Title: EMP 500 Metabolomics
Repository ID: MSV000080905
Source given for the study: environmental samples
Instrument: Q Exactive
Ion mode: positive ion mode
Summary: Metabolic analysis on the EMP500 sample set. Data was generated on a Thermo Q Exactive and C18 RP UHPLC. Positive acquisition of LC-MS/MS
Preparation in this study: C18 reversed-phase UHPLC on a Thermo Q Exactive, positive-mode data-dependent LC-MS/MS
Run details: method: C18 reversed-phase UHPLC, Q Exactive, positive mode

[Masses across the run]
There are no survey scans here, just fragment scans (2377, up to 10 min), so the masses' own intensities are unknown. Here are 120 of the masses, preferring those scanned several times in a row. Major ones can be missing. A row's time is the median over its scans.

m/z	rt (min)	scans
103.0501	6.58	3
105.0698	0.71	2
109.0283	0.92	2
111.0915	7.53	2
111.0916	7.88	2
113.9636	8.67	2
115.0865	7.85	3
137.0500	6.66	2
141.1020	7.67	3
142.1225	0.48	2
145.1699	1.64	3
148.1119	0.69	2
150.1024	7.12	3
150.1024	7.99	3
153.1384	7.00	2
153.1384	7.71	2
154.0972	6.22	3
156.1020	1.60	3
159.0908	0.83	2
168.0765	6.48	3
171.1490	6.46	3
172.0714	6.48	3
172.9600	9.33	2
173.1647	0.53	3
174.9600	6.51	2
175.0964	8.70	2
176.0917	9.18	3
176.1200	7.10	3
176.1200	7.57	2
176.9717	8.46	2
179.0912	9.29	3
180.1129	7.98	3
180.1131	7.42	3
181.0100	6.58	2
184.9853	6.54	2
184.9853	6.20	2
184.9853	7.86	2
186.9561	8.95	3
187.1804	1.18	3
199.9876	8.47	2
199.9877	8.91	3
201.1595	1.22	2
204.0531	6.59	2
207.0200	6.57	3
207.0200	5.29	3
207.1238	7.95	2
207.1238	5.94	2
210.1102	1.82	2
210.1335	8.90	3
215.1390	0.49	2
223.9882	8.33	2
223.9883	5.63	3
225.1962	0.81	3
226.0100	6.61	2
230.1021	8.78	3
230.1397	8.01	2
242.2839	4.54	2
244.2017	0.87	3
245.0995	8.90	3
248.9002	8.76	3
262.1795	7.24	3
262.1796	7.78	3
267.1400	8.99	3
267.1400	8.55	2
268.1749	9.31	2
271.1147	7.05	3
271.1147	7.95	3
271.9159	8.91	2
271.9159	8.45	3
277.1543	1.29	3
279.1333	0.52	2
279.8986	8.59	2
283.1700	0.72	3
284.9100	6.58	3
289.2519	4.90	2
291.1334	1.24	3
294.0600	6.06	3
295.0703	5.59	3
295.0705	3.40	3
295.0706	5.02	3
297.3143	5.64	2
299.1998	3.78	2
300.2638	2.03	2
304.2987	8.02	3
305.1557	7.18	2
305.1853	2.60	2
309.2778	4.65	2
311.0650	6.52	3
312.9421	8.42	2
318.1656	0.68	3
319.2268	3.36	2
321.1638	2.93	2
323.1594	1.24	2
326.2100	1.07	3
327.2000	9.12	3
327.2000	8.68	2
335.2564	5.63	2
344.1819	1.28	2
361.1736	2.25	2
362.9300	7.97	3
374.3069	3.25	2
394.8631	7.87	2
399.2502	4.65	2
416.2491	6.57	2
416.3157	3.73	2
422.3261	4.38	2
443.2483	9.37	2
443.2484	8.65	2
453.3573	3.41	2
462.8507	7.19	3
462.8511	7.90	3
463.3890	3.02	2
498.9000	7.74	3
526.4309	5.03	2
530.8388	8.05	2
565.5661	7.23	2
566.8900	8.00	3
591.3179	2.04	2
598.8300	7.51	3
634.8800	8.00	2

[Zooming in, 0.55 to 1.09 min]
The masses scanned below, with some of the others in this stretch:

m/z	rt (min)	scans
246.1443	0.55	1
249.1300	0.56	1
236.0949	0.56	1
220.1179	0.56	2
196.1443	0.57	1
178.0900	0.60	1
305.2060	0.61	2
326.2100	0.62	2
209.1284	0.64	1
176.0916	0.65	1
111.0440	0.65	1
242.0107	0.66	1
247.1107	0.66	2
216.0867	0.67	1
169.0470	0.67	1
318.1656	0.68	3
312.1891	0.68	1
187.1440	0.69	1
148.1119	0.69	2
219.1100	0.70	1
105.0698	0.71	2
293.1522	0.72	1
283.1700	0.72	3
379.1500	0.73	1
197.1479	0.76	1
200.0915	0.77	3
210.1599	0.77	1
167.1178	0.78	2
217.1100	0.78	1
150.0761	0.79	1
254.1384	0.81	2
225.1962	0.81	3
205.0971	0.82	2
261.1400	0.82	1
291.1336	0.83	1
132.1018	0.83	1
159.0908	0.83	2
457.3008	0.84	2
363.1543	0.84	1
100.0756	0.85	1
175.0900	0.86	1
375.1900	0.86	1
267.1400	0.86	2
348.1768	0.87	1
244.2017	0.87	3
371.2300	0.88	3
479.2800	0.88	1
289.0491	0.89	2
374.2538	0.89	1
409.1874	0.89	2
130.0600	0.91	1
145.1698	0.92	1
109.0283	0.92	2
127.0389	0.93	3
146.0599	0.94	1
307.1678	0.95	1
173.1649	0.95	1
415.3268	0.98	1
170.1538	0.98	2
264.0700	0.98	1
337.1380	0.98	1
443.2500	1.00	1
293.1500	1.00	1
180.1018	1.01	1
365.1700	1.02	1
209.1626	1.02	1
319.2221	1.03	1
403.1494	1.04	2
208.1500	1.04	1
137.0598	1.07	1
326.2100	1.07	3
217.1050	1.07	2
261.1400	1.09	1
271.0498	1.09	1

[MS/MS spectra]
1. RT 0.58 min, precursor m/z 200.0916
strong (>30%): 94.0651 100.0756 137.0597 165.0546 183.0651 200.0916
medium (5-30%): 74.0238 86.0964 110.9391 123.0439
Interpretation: Composition C9H14NO4+; not identified further. (p = 1.00).
Peak assignments:
- 123.0439 C7H7O2+ (C2H7NO2 lost)
- 137.0597 C8H9O2+ (CH5NO2 lost)
- 165.0546 C9H9O3+ (H2O + NH3 lost)
- 183.0651 C9H11O4+ (NH3 lost)
- 200.0916 precursor

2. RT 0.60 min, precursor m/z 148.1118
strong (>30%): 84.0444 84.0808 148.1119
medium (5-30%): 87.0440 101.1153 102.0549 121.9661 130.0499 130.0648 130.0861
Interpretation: Best ion formula, uncertain: C10H14N+. This scan alone may not settle the call.

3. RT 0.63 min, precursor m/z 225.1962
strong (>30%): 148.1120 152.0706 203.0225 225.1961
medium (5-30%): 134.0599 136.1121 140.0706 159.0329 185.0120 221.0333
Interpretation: Small ions: 136.1121 C9H14N+. Formula: undetermined. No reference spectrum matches.

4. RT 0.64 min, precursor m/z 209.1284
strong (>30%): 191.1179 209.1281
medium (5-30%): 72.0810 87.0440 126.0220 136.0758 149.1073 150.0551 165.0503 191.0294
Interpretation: Best ion formula, uncertain: C11H17N2O2+. (p = 0.88).
Peak assignments:
- 72.0810 C4H10N+ (C7H7NO2 lost)
- 87.0440 C4H7O2+ (C7H10N2 lost)
- 136.0758 C8H10NO+ (C3H7NO lost)
- 149.1073 C9H13N2+ (C2H4O2 lost)
- 150.0551 C8H8NO2+ (C3H9N lost)
- 191.1179 C11H15N2O+ (H2O lost)
- 209.1281 precursor

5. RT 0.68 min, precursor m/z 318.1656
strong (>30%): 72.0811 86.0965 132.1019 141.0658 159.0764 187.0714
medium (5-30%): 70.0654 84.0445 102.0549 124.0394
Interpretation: Ion C13H24N3O6+, likely [M+H]+ of C13H23N3O6; structure open. (p = 0.98).
Peak assignments:
- 70.0654 C4H8N+
- 72.0811 C4H10N+
- 84.0445 C4H6NO+
- 86.0965 C5H12N+
- 102.0549 C4H8NO2+
- 124.0394 C6H6NO2+ (C7H18N2O4 lost)
- 132.1019 C6H14NO2+ (C7H10N2O4 lost)
- 141.0658 C6H9N2O2+ (C7H15NO4 lost)
- 159.0764 C6H11N2O3+ (C7H13NO3 lost)
- 187.0714 C7H11N2O4+ (C6H13NO2 lost)

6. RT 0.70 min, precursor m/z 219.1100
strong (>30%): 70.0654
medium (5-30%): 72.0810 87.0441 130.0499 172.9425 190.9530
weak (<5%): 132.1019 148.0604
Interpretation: Best ion formula, uncertain: C10H16N2NaO2+. This ion alone may not settle the call. (p = 0.89).
Peak assignments:
- 70.0654 C4H8N+ (C6H8NNaO2 lost)
- 72.0810 C4H10N+ (C6H6NNaO2 lost)
- 87.0441 C4H7O2+ (C6H9N2Na lost)
- 132.1019 C6H14NO2+ (C4H2NNa lost)

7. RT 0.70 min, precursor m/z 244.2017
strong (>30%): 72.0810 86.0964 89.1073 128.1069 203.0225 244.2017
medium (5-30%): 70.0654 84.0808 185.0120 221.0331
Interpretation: Ion C12H26N3O2+, likely [M+H]+ of C12H25N3O2; structure open. (p = 0.96). Likely class: Carboxylic acids and derivatives.
Chance of each structure for C12H25N3O2 [M+H]+:
- CC(=O)NC(CC(C)C)C(=O)NCCCCN (in silico), p=0.12
- CCC(C)C(NC(C)=O)C(=O)NCCCCN (in silico), p=0.06
- other, p=0.82
Peak assignments:
- 70.0654 C4H8N+ (C8H18N2O2 lost)
- 72.0810 C4H10N+ (C8H16N2O2 lost)
- 84.0808 C5H10N+ (C7H16N2O2 lost)
- 86.0964 C5H12N+ (C7H14N2O2 lost)
- 89.1073 C4H13N2+ (C8H13NO2 lost)
- 128.1069 C7H14NO+ (C5H12N2O lost)
- 244.2017 precursor

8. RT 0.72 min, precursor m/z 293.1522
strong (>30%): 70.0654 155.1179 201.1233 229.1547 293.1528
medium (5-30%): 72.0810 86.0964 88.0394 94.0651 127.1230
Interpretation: Level 4: C12H24N2O4S | [M+H]+.
Peak assignments:
- 70.0654 C4H8N+
- 72.0810 C4H10N+
- 86.0964 C5H12N+
- 88.0394 C3H6NO2+
- 94.0651 C6H8N+
- 127.1230 C7H15N2+ (C5H10O4S lost)
- 155.1179 C8H15N2O+ (C4H10O3S lost)
- 201.1233 C9H17N2O3+ (C3H8OS lost)
- 229.1547 C11H21N2O3+ (CH4OS lost)
- 293.1528 precursor

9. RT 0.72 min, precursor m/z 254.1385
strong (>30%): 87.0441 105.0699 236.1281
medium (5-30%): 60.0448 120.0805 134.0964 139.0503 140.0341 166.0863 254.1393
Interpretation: Ion C13H20NO4+, likely [M+H]+ of C13H19NO4; structure open. (p = 0.94). Likely class: Benzene and substituted derivatives.
Peak assignments:
- 60.0448 C2H6NO+ (C11H14O3 lost)
- 87.0441 C4H7O2+ (C9H13NO2 lost)
- 105.0699 C8H9+ (C5H11NO4 lost)
- 120.0805 C8H10N+ (C5H10O4 lost)
- 134.0964 C9H12N+ (C4H8O4 lost)
- 140.0341 C6H6NO3+ (C7H14O lost)
- 166.0863 C9H12NO2+ (C4H8O2 lost)
- 236.1281 C13H18NO3+ (H2O lost)
- 254.1393 precursor

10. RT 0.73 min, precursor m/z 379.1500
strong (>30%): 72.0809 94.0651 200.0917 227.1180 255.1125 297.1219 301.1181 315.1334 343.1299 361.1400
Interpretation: Ion C18H23N2O7+, likely [M+H]+ of C18H22N2O7; structure open. (p = 0.96).
Peak assignments:
- 72.0809 C4H10N+
- 94.0651 C6H8N+
- 200.0917 C9H14NO4+ (C9H9NO3 lost)
- 227.1180 C14H15N2O+ (C4H8O6 lost)
- 255.1125 C15H15N2O2+ (C3H8O5 lost)
- 297.1219 C17H17N2O3+
- 301.1181 C16H17N2O4+ (C2H6O3 lost)
- 315.1334 C17H19N2O4+ (CH2O2 + H2O lost)
- 343.1299 C18H19N2O5+ (2 H2O lost)
- 361.1400 C18H21N2O6+ (H2O lost)

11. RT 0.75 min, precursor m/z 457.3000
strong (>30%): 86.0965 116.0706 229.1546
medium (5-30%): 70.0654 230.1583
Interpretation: Composition C22H41N4O6+; not identified further. (p = 0.99). Likely class: Carboxylic acids and derivatives.
Peak assignments:
- 70.0654 C4H8N+
- 86.0965 C5H12N+
- 116.0706 C5H10NO2+
- 229.1546 C11H21N2O3+

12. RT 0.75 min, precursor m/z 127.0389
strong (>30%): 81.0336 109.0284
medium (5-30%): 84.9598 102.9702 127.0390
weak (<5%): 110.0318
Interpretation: Composition C6H7O3+; not identified further. (p = 1.00).
Peak assignments:
- 81.0336 C5H5O+ (CH2O2 lost)
- 109.0284 C6H5O2+ (H2O lost)
- 127.0390 precursor

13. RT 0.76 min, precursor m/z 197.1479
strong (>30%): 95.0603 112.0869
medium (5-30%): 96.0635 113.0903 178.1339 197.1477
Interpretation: Ion C10H18N3O+, likely [M+H]+ of C10H17N3O; structure open. (p = 0.90) Likely class: Fatty Acyls. What was isolated is the M+1 isotope of that ion.

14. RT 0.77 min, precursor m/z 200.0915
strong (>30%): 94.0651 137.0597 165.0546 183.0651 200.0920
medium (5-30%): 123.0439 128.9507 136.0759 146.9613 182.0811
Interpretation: Composition C9H14NO4+; not identified further. (p = 1.00).
Peak assignments:
- 123.0439 C7H7O2+ (C2H7NO2 lost)
- 137.0597 C8H9O2+ (CH5NO2 lost)
- 165.0546 C9H9O3+ (H2O + NH3 lost)
- 182.0811 C9H12NO3+ (H2O lost)
- 183.0651 C9H11O4+ (NH3 lost)
- 200.0920 precursor

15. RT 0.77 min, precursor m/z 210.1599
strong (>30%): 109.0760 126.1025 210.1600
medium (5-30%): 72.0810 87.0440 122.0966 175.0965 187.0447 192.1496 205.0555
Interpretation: Ion C11H20N3O+, likely [M+H]+ of C11H19N3O; structure open. (p = 0.94). Likely class: Fatty Acyls.
Peak assignments:
- 72.0810 C4H10N+ (C7H10N2O lost)
- 109.0760 C6H9N2+ (C5H11NO lost)
- 122.0966 C8H12N+ (C3H8N2O lost)
- 126.1025 C6H12N3+ (C5H8O lost)
- 192.1496 C11H18N3+ (H2O lost)
- 210.1600 precursor

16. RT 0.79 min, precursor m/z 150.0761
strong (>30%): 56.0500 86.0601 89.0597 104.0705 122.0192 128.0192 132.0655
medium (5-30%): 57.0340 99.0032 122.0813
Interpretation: Ion C5H12NO4+, likely [M+H]+ of C5H11NO4; structure open. (p = 0.97).
Chance of each structure for C5H11NO4 [M+H]+:
- N-[1,3-dihydroxy-2-(hydroxymethyl)propan-2-yl]formamide, O=CNC(CO)(CO)CO, p=0.14
- other, p=0.86
Peak assignments:
- 56.0500 C3H6N+ (C2H6O4 lost)
- 57.0340 C3H5O+ (C2H7NO3 lost)
- 86.0601 C4H8NO+ (CH2O2 + H2O lost)
- 89.0597 C4H9O2+ (CH3NO2 lost)
- 104.0705 C4H10NO2+ (CH2O2 lost)
- 122.0813 C4H12NO3+ (CO lost)
- 132.0655 C5H10NO3+ (H2O lost)

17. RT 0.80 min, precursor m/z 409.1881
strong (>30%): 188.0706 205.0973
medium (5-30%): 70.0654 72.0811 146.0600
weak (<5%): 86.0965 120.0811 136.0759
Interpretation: Composition C22H25N4O4+; not identified further. (p = 0.99). Likely class: Indoles and derivatives.
Peak assignments:
- 70.0654 C4H8N+
- 72.0811 C4H10N+
- 86.0965 C5H12N+
- 120.0811 C8H10N+
- 136.0759 C8H10NO+
- 146.0600 C9H8NO+
- 188.0706 C11H10NO2+
- 205.0973 C11H13N2O2+

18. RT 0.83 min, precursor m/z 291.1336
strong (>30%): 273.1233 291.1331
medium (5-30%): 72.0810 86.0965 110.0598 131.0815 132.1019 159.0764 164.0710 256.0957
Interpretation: Ion C15H19N2O4+, likely [M+H]+ of C15H18N2O4; structure open. (p = 0.70).
Peak assignments:
- 72.0810 C4H10N+
- 86.0965 C5H12N+
- 110.0598 C6H8NO+ (C9H11NO3 lost)
- 131.0815 C5H11N2O2+ (C10H8O2 lost)
- 132.1019 C6H14NO2+ (C9H5NO2 lost)
- 159.0764 C6H11N2O3+ (C9H8O lost)
- 164.0710 C9H10NO2+ (C6H9NO2 lost)
- 256.0957 C15H14NO3+ (H2O + NH3 lost)
- 273.1233 C15H17N2O3+ (H2O lost)
- 291.1331 precursor

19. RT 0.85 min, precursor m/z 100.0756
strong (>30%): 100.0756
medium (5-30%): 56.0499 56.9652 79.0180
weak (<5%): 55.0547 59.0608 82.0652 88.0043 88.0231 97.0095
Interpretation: Best ion formula, uncertain: C5H10NO+. Possibly formed in the source.

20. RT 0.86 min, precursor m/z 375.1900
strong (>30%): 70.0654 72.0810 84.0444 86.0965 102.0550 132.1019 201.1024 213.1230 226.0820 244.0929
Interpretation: Best ion formula, uncertain: C20H27N2O5+. This scan alone may not settle the call. (p = 0.60).
Peak assignments:
- 70.0654 C4H8N+
- 72.0810 C4H10N+
- 84.0444 C4H6NO+
- 86.0965 C5H12N+
- 102.0550 C4H8NO2+
- 132.1019 C6H14NO2+
- 201.1024 C12H13N2O+ (C8H14O4 lost)
- 213.1230 C10H17N2O3+ (C10H10O2 lost)

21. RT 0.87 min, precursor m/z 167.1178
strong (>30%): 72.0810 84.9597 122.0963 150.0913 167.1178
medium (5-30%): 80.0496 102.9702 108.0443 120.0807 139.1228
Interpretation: Composition C9H15N2O+; not identified further. (p = 0.98).
Chance of each structure for C9H14N2O [M+H]+:
- NCCCCn1cccc1C=O (in silico), p=0.12
- NCCCCc1ccc(C=O)[nH]1 (in silico), p=0.04
- other, p=0.84
Peak assignments:
- 72.0810 C4H10N+ (C5H5NO lost)
- 80.0496 C5H6N+ (C4H9NO lost)
- 108.0443 C6H6NO+ (C3H9N lost)
- 120.0807 C8H10N+ (CH5NO lost)
- 122.0963 C8H12N+ (CH3NO lost)
- 139.1228 C8H15N2+ (CO lost)
- 150.0913 C9H12NO+ (NH3 lost)
- 167.1178 precursor

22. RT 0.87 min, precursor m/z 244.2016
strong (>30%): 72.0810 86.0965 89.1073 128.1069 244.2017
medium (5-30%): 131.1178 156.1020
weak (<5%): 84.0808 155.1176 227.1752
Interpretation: Ion C12H26N3O2+, likely [M+H]+ of C12H25N3O2; structure open. (p = 0.99). Likely class: Carboxylic acids and derivatives.
Chance of each structure for C12H25N3O2 [M+H]+:
- CC(=O)NC(CC(C)C)C(=O)NCCCCN (in silico), p=0.12
- CCC(C)C(NC(C)=O)C(=O)NCCCCN (in silico), p=0.06
- other, p=0.82
Peak assignments:
- 72.0810 C4H10N+ (C8H16N2O2 lost)
- 84.0808 C5H10N+ (C7H16N2O2 lost)
- 86.0965 C5H12N+ (C7H14N2O2 lost)
- 89.1073 C4H13N2+ (C8H13NO2 lost)
- 128.1069 C7H14NO+ (C5H12N2O lost)
- 131.1178 C6H15N2O+ (C6H11NO lost)
- 155.1176 C8H15N2O+ (C4H11NO lost)
- 156.1020 C8H14NO2+ (C4H12N2 lost)
- 227.1752 C12H23N2O2+ (NH3 lost)
- 244.2017 precursor

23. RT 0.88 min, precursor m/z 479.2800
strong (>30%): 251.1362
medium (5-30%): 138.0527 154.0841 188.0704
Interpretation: Composition C22H40N4NaO6+; not identified further. (p = 0.97). Likely class: Carboxylic acids and derivatives.
Peak assignments:
- 138.0527 C5H9NNaO2+
- 154.0841 C6H13NNaO2+
- 188.0704 C11H10NO2+

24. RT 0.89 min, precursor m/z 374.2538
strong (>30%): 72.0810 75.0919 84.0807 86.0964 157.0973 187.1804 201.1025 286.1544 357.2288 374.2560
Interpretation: Neutral losses: NH3 to 357.2288. Formula candidates: C20H32N5O2+ 0.80. Top candidate: [M+H]+ of C20H31N5O2. Under C20H32N5O2+: peaks explained: 357.2288 C20H29N4O2+, 286.1544 C16H20N3O2+, 201.1025 C12H13N2O+, 187.1804 C10H23N2O+, 157.0973 C7H13N2O2+, 86.0964 C5H12N+, 84.0807 C5H10N+, 75.0919 C3H11N2+, 72.0810 C4H10N+. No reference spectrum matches.

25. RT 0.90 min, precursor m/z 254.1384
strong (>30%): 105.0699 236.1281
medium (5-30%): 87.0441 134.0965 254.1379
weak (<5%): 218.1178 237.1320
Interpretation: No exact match. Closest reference: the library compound, OCC(O)C(O)C(O)CNCCc1ccccc1 ([M+H]+ 256.1543), shifted by -2.0157 (-H2). So [M+H]+ of C13H19NO4. Reads as two fewer hydrogens (one more ring or double bond). The formula is firmer than the structure.
Peak assignments:
- 105.0699 C8H9+ (C5H11NO4 lost)
- 134.0965 C9H12N+ (C4H8O4 lost)
- 218.1178 C13H16NO2+ (2 H2O lost)
- 236.1281 C13H18NO3+ (H2O lost)
- 254.1379 precursor

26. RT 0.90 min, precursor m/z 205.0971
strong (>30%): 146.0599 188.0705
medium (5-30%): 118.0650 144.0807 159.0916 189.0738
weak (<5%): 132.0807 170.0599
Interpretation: Putatively Tryptophan (C11H12N2O2, [M+H]+): NC(Cc1c[nH]c2ccccc12)C(=O)O Alternative with the same formula: O=C(O)CNCc1c[nH]c2ccccc12. Compound class: Indoles and derivatives.
Peak assignments:
- 118.0650 C8H8N+ (C3H5NO2 lost)
- 132.0807 C9H10N+ (C2H3NO2 lost)
- 144.0807 C10H10N+ (CH3NO2 lost)
- 146.0599 C9H8NO+ (C2H5NO lost)
- 159.0916 C10H11N2+ (CH2O2 lost)
- 170.0599 C11H8NO+ (H2O + NH3 lost)
- 188.0705 C11H10NO2+ (NH3 lost)

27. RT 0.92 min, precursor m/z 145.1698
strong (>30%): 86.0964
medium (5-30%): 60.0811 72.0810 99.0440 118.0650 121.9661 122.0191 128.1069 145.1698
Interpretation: Composition C8H21N2+; not identified further. (p = 0.99). Likely class: Organonitrogen compounds.
Chance of each structure for C8H21N2 [M]+:
- C[N+](C)(C)CCCCCN, p=0.31
- other, p=0.69
Peak assignments:
- 60.0811 C3H10N+ (C5H11N lost)
- 72.0810 C4H10N+ (C4H11N lost)
- 86.0964 C5H12N+ (C3H9N lost)
- 145.1698 precursor

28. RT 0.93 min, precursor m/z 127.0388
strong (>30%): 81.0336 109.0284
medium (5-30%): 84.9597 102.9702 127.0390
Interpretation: Composition C6H7O3+; not identified further. (p = 1.00).
Peak assignments:
- 81.0336 C5H5O+ (CH2O2 lost)
- 109.0284 C6H5O2+ (H2O lost)
- 127.0390 precursor

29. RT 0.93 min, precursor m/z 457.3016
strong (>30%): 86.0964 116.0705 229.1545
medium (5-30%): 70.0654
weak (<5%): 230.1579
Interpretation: Composition C22H41N4O6+; not identified further. (p = 0.99). Likely class: Carboxylic acids and derivatives.
Peak assignments:
- 70.0654 C4H8N+
- 86.0964 C5H12N+
- 116.0705 C5H10NO2+
- 229.1545 C11H21N2O3+

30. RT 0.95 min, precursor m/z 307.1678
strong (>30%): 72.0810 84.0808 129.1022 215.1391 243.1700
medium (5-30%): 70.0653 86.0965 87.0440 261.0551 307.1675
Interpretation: Best ion formula, uncertain: C13H27N2O4S+. (p = 0.55).
Peak assignments:
- 70.0653 C4H8N+
- 72.0810 C4H10N+
- 84.0808 C5H10N+
- 86.0965 C5H12N+
- 87.0440 C4H7O2+
- 129.1022 C6H13N2O+ (C7H14O3S lost)
- 215.1391 C10H19N2O3+ (C3H8OS lost)
- 243.1700 C12H23N2O3+ (CH4OS lost)
- 307.1675 precursor

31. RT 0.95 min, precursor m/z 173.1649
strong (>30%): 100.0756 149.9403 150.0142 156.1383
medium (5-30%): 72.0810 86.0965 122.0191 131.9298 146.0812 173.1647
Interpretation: Ion C9H21N2O+, likely [M+H]+ of C9H20N2O; structure open. (p = 0.88).
Peak assignments:
- 72.0810 C4H10N+ (C5H11NO lost)
- 86.0965 C5H12N+ (C4H9NO lost)
- 100.0756 C5H10NO+ (C4H11N lost)
- 156.1383 C9H18NO+ (NH3 lost)
- 173.1647 precursor

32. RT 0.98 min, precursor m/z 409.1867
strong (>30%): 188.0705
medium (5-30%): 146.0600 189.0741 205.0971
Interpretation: Comes out with scan 26, and the two masses fit one molecule, C11H12N2O2, as [M+H]+ there and [2M+H]+ here. So this ion is probably C22H25N4O4+.
Peak assignments:
- 146.0600 C9H8NO+
- 188.0705 C11H10NO2+
- 205.0971 C11H13N2O2+

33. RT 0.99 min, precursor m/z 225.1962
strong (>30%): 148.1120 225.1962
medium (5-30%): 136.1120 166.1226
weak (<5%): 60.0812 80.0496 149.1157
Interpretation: Best ion formula, uncertain: C13H25N2O+. (p = 0.64).
Chance of each structure for C13H24N2O [M+H]+:
- CCC12CN3CC(C)(CN(C1)C3(C)C)C2O, p=0.11
- other, p=0.89
Peak assignments:
- 60.0812 C3H10N+ (C10H15NO lost)
- 80.0496 C5H6N+ (C8H19NO lost)
- 136.1120 C9H14N+ (C4H11NO lost)
- 148.1120 C10H14N+
- 166.1226 C10H16NO+ (C3H9N lost)
- 225.1962 precursor

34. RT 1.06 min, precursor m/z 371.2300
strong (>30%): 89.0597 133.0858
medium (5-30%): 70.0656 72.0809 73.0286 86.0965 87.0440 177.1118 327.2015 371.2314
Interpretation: Small ions: 133.0858 C6H13O3+, 89.0597 C4H9O2+, 87.0440 C4H7O2+, 86.0965 C5H12N+, 73.0286 C3H5O2+, 72.0809 C4H10N+, 70.0656 C4H8N+. Possible markers: 133.0858 (polyethylene glycol unit), 89.0597 (polyethylene glycol unit). Formula: undetermined. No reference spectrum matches.

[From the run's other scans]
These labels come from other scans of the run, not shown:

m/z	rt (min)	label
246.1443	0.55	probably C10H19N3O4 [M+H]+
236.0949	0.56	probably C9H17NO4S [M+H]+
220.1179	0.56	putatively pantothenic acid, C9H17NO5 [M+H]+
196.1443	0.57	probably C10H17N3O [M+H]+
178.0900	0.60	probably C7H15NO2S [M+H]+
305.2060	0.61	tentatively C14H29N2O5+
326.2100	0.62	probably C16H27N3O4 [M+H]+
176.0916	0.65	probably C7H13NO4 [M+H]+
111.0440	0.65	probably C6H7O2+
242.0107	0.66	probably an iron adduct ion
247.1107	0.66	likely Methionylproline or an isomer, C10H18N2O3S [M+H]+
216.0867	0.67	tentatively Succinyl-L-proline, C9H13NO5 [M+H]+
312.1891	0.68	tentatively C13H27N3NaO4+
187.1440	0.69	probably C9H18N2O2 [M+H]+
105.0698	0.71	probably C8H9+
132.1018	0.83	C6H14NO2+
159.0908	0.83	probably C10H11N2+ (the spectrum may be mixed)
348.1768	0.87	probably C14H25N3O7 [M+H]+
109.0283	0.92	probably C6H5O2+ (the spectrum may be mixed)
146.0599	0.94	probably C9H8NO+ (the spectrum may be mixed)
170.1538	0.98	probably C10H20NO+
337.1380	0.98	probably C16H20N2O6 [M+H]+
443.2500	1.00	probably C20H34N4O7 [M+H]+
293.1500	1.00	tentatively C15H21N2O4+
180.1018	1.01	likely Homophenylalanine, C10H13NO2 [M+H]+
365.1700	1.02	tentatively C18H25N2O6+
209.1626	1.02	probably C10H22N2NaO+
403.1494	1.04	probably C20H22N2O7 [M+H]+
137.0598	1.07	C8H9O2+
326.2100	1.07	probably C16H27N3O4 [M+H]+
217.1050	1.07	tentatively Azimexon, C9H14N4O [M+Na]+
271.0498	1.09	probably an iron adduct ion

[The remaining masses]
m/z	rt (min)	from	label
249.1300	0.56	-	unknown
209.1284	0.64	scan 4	tentatively C11H17N2O2+
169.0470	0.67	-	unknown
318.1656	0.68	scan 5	probably C13H23N3O6 [M+H]+
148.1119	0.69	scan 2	tentatively C10H14N+
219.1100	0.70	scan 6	tentatively C10H16N2NaO2+
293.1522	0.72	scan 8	probably C12H24N2O4S [M+H]+
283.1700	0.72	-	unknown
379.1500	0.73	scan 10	probably C18H22N2O7 [M+H]+
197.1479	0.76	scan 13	perhaps an isotope peak of C10H18N3O+
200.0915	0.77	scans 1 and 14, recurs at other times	C9H14NO4+ (perhaps background, or a peak's tail)
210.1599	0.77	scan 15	probably C11H19N3O [M+H]+
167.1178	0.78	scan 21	C9H15N2O+
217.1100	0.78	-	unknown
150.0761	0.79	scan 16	probably C5H11NO4 [M+H]+
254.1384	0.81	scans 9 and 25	probably C13H19NO4 [M+H]+
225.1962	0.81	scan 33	tentatively C13H25N2O+
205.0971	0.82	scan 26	putatively Tryptophan or an isomer, C11H12N2O2 [M+H]+
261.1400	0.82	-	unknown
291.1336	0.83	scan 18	probably C15H18N2O4 [M+H]+
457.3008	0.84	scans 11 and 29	C22H41N4O6+
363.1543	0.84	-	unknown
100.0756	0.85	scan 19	tentatively C5H10NO+
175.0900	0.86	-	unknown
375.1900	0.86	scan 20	tentatively C20H27N2O5+
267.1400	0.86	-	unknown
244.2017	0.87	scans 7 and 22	probably C12H25N3O2 [M+H]+
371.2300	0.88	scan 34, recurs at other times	unknown (perhaps background, or a peak's tail)
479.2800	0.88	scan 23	C22H40N4NaO6+
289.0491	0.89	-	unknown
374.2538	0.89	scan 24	unknown
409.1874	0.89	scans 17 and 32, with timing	probably [2M+H]+ of the molecule that gives 205.0971 (putatively Tryptophan or an isomer)
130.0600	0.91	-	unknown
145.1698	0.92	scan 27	C8H21N2+
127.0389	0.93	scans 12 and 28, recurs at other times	C6H7O3+ (perhaps background, or a peak's tail)
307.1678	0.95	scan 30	tentatively C13H27N2O4S+
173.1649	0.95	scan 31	probably C9H20N2O [M+H]+
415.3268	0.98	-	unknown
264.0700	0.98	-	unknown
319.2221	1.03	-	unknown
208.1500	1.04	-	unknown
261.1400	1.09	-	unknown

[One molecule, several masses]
- At 0.82 min, 2 masses probably come from one molecule, putatively Tryptophan or an isomer (C11H12N2O2): 205.0971 [M+H]+ and 409.1874 [2M+H]+.